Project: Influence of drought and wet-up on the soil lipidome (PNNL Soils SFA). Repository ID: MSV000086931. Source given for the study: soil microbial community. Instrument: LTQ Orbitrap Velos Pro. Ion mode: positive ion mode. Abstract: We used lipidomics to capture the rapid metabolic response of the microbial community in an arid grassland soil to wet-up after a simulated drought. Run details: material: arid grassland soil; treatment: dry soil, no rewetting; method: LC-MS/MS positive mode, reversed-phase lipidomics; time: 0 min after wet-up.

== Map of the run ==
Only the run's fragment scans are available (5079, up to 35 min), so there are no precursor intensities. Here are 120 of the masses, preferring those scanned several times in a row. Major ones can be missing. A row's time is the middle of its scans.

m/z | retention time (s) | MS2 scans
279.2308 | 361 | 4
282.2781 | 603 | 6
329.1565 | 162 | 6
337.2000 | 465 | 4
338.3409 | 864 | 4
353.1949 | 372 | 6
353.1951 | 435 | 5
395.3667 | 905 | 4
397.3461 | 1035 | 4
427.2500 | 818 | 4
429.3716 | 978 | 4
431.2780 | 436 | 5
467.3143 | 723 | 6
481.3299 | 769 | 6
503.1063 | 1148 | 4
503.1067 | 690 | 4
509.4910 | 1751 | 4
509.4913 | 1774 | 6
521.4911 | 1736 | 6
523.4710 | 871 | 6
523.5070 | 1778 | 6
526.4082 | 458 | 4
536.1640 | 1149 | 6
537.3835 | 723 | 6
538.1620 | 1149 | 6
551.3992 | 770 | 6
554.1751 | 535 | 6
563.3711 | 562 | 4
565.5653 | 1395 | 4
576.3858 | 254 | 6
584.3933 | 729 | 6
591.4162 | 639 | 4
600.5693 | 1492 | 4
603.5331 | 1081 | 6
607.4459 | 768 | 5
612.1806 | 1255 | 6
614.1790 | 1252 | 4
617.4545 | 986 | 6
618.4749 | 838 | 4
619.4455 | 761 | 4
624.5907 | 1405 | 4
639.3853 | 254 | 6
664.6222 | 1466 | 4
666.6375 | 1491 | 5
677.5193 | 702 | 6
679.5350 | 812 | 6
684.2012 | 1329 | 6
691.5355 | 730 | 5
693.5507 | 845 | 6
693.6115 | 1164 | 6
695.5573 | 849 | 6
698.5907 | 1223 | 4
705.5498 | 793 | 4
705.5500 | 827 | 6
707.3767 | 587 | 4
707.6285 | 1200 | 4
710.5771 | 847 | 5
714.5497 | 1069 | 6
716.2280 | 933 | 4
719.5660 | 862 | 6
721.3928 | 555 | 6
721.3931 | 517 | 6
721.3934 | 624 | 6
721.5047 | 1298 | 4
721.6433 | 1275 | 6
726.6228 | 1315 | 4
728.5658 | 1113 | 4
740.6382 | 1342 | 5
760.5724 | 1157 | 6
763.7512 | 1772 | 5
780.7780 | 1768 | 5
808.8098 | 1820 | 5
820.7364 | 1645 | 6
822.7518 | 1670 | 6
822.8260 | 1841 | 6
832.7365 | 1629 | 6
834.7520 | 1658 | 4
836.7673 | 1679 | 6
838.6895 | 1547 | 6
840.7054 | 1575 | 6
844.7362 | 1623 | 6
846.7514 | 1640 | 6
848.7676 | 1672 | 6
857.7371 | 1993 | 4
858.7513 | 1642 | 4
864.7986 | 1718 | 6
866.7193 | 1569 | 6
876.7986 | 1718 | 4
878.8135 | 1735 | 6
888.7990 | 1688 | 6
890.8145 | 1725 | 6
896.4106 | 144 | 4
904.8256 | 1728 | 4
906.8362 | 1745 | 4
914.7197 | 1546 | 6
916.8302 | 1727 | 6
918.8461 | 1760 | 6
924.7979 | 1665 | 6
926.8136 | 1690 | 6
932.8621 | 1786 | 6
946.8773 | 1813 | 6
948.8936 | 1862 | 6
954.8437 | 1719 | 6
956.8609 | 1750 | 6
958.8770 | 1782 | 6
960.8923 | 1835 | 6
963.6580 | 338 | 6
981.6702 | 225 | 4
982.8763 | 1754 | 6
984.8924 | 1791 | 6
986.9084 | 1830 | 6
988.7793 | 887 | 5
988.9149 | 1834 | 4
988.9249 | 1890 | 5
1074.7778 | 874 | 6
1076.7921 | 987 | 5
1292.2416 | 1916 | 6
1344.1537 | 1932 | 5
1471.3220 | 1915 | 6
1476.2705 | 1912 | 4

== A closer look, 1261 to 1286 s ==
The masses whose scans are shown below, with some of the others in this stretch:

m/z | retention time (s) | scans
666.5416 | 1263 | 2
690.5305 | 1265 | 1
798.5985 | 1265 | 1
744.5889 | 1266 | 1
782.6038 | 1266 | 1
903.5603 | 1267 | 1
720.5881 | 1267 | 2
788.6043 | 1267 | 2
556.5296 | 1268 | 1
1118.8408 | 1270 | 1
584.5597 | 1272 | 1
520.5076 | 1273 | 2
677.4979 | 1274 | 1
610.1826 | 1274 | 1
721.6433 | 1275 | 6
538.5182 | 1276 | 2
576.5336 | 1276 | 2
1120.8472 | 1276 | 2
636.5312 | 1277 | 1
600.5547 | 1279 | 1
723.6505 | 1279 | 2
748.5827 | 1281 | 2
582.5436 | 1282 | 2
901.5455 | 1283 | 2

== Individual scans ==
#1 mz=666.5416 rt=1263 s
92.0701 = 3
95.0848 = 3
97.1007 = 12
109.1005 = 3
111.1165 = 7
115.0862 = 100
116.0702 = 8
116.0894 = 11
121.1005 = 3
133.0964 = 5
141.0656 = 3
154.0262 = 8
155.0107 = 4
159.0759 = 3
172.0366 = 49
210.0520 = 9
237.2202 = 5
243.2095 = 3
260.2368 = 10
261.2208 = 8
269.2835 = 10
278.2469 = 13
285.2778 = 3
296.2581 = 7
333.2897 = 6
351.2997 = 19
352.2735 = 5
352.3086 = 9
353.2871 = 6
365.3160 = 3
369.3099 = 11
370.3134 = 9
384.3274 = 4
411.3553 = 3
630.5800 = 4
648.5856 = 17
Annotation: Small ions: 133.0964 C5H13N2O2+, 116.0702 C5H10NO2+, 115.0862 C5H11N2O+, 111.1165 C8H15+, 97.1007 C7H13+.

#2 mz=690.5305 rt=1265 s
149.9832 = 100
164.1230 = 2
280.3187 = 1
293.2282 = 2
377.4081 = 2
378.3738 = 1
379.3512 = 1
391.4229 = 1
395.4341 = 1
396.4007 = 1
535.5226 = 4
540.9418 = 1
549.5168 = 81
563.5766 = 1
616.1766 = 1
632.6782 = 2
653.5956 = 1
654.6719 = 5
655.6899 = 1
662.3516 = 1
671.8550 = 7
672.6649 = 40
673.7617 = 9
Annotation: Likely inorganic or metal-containing ion. (p = 0.65)

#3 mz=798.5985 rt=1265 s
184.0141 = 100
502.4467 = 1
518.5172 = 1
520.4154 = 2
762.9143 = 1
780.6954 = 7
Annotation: Best ion formula, uncertain: C45H85NO8P+. A better scan would help confirm this. (p = 0.73)

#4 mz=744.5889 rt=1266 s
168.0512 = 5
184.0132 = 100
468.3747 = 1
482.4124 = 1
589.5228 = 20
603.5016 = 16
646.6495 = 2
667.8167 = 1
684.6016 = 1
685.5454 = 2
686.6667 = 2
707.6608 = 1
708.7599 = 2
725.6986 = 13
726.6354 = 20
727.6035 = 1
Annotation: Best ion formula, uncertain: C42H83NO7P+. A better scan would help confirm this. (p = 0.70)

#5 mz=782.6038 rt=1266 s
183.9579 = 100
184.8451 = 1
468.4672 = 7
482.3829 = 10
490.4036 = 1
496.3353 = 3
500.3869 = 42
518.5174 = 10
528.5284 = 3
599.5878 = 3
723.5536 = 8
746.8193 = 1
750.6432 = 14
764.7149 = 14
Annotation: Best ion formula, uncertain: C45H85NO7P+. Some main peaks are unassigned, so the spectrum may be mixed.

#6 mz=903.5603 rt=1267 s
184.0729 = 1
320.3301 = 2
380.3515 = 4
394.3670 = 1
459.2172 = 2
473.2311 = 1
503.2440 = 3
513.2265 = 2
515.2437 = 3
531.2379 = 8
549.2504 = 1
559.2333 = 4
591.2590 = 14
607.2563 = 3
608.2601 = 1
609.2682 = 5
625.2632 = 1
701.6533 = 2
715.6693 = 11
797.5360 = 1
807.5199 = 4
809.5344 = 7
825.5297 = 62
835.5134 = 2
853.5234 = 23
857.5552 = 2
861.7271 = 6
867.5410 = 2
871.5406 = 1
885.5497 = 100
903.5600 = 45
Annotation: Likely formula C55H74N4O7 ([M+H]+, ion C55H75N4O7+). (p = 0.90). Class: Tetrapyrroles and derivatives.
Peak formulas, by exact mass:
- 903.5600 C55H75N4O7+ precursor
- 885.5497 C55H73N4O6+ (loss of H2O)
- 853.5234 C54H69N4O5+
- 825.5297 C53H69N4O4+ (loss of C2H6O3)
- 609.2682 C35H37N4O6+
- 591.2590 C35H35N4O5+

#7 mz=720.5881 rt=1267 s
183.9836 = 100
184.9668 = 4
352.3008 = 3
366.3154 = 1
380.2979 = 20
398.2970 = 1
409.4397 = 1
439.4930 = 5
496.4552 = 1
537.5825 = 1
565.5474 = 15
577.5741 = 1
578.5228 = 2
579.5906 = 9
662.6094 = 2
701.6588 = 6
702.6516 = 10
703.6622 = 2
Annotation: Best ion formula, uncertain: C40H83NO7P+. Some main peaks are unassigned, so the spectrum may be mixed.

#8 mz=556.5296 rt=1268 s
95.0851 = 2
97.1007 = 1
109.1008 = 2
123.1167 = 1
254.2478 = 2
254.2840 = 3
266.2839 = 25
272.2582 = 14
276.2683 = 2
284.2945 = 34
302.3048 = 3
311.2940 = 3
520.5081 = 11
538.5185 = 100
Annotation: Likely the lipid Cer 34:0;O3 (C34H69NO4, [M+H]+). (p = 0.89).
Peak formulas, by exact mass:
- 538.5185 C34H68NO3+ (loss of H2O)
- 520.5081 C34H66NO2+ (loss of 2 H2O)
- 284.2945 C18H38NO+
- 272.2582 C16H34NO2+
- 266.2839 C18H36N+

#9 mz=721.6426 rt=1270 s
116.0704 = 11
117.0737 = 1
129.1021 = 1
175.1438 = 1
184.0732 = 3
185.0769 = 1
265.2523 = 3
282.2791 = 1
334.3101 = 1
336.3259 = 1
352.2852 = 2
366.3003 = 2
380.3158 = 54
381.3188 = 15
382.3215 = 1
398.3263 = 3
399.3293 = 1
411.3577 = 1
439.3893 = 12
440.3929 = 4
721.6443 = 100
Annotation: Formula candidates: C44H85N2O5+, score 0.75. If C44H85N2O5+: peaks explained: 439.3893 C26H51N2O3+, 398.3263 C23H44NO4+, 380.3158 C23H42NO3+, 265.2523 C18H33O+, 116.0704 C5H10NO2+.

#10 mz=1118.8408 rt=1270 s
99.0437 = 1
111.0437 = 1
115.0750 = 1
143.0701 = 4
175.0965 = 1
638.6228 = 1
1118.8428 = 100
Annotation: Small ions: 143.0701 C7H11O3+, 115.0750 C6H11O2+, 111.0437 C6H7O2+, 99.0437 C5H7O2+.

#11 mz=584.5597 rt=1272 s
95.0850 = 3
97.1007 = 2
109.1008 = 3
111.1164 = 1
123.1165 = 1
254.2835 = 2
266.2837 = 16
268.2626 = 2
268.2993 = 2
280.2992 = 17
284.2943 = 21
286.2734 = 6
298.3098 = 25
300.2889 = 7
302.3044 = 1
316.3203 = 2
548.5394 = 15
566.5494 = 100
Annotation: A weak lead: Cer 36:0;O3, C36H73NO4, [M+H]+. (p = 0.54).
Peak formulas, by exact mass:
- 566.5494 C36H72NO3+ (loss of H2O)
- 548.5394 C36H70NO2+ (loss of 2 H2O)
- 300.2889 C18H38NO2+
- 298.3098 C19H40NO+
- 286.2734 C17H36NO2+
- 284.2943 C18H38NO+
- 280.2992 C19H38N+
- 266.2837 C18H36N+

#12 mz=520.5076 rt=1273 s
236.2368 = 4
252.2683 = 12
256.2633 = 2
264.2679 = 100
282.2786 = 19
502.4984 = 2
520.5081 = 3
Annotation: The ion is C34H66NO2+. (p = 1.00). Class: Sphingolipids.
Peak formulas, by exact mass:
- 520.5081 C34H66NO2+ precursor
- 282.2786 C18H36NO+
- 264.2679 C18H34N+
- 252.2683 C17H34N+
- 236.2368 C16H30N+

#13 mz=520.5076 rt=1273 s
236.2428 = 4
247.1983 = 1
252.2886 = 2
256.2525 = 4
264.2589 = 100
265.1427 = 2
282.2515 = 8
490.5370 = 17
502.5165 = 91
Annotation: The ion is C34H66NO2+. A better scan would help confirm this. Some main peaks are unassigned, so the spectrum may be mixed.

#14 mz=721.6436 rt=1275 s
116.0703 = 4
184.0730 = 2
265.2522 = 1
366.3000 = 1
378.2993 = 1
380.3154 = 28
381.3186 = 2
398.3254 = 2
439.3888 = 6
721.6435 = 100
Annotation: Formula candidates: C44H85N2O5+, score 0.76. If C44H85N2O5+: fragment formulas: 439.3888 C26H51N2O3+, 398.3254 C23H44NO4+, 380.3154 C23H42NO3+, 265.2522 C18H33O+, 116.0703 C5H10NO2+.

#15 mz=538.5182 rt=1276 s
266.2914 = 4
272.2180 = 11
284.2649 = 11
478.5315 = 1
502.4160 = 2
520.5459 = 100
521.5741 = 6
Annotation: The ion is C34H68NO3+. A better scan would help confirm this. Some main peaks are unassigned, so the spectrum may be mixed.

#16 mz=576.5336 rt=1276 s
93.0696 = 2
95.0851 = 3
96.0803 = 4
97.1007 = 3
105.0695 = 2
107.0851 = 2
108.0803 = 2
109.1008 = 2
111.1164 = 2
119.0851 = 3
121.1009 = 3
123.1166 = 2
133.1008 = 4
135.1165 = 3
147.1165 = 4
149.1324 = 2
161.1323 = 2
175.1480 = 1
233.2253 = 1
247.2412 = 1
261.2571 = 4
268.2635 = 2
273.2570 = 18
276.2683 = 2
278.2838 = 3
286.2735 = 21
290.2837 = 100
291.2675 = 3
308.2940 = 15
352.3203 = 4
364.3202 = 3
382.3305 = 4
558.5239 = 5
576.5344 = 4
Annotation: Likely the lipid Cer 37:3;O2 (C37H69NO3, [M+H]+). (p = 0.86).
Peak formulas, by exact mass:
- 576.5344 C37H70NO3+ precursor
- 558.5239 C37H68NO2+ (loss of H2O)
- 382.3305 C23H44NO3+ (loss of C14H26)
- 308.2940 C20H38NO+
- 290.2837 C20H36N+
- 286.2735 C17H36NO2+
- 273.2570 C20H33+
- 147.1165 C11H15+
- 133.1008 C10H13+
- 96.0803 C6H10N+

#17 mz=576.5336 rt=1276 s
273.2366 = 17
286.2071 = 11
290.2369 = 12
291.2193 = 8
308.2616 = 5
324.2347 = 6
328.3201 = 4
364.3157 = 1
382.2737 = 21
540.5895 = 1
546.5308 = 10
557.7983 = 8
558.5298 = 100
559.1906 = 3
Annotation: The ion is C37H70NO3+. A better scan would help confirm this.

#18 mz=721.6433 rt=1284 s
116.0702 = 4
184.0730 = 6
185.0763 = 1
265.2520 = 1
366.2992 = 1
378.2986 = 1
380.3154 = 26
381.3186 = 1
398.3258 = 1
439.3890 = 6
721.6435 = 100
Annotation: Formula candidates: C44H85N2O5+, score 0.74. If C44H85N2O5+: peaks explained: 439.3890 C26H51N2O3+, 398.3258 C23H44NO4+, 380.3154 C23H42NO3+, 378.2986 C23H40NO3+, 265.2520 C18H33O+, 116.0702 C5H10NO2+.

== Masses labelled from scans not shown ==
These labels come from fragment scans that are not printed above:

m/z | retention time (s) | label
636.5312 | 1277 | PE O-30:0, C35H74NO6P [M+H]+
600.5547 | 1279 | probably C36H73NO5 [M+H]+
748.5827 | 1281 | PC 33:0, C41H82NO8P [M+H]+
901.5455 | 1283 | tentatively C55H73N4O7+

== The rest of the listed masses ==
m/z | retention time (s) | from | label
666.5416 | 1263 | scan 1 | unknown
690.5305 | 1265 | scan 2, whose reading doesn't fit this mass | unknown
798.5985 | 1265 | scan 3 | tentatively C45H85NO8P+
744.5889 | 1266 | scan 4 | tentatively C42H83NO7P+
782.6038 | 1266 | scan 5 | tentatively C45H85NO7P+ (the spectrum may be mixed)
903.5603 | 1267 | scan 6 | probably C55H74N4O7 [M+H]+
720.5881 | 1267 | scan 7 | tentatively C40H83NO7P+ (the spectrum may be mixed)
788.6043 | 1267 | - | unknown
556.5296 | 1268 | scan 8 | likely Cer 34:0;O3, C34H69NO4 [M+H]+
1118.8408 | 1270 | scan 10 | unknown
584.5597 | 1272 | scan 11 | tentatively Cer 36:0;O3, C36H73NO4 [M+H]+
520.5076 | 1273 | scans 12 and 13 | C34H66NO2+
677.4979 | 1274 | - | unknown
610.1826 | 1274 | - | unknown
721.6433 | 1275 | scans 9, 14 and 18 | unknown
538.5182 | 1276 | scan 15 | probably C34H68NO3+ (the spectrum may be mixed)
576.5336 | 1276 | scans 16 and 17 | likely Cer 37:3;O2, C37H69NO3 [M+H]+
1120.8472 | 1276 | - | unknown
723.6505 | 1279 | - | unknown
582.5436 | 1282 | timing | probably [M+H-H2O]+ of the molecule that gives 600.5547 (C36H73NO5)

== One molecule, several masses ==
- At 1279 s, 2 masses probably come from one molecule, C36H73NO5: 600.5547 [M+H]+ and 582.5436 [M+H-H2O]+.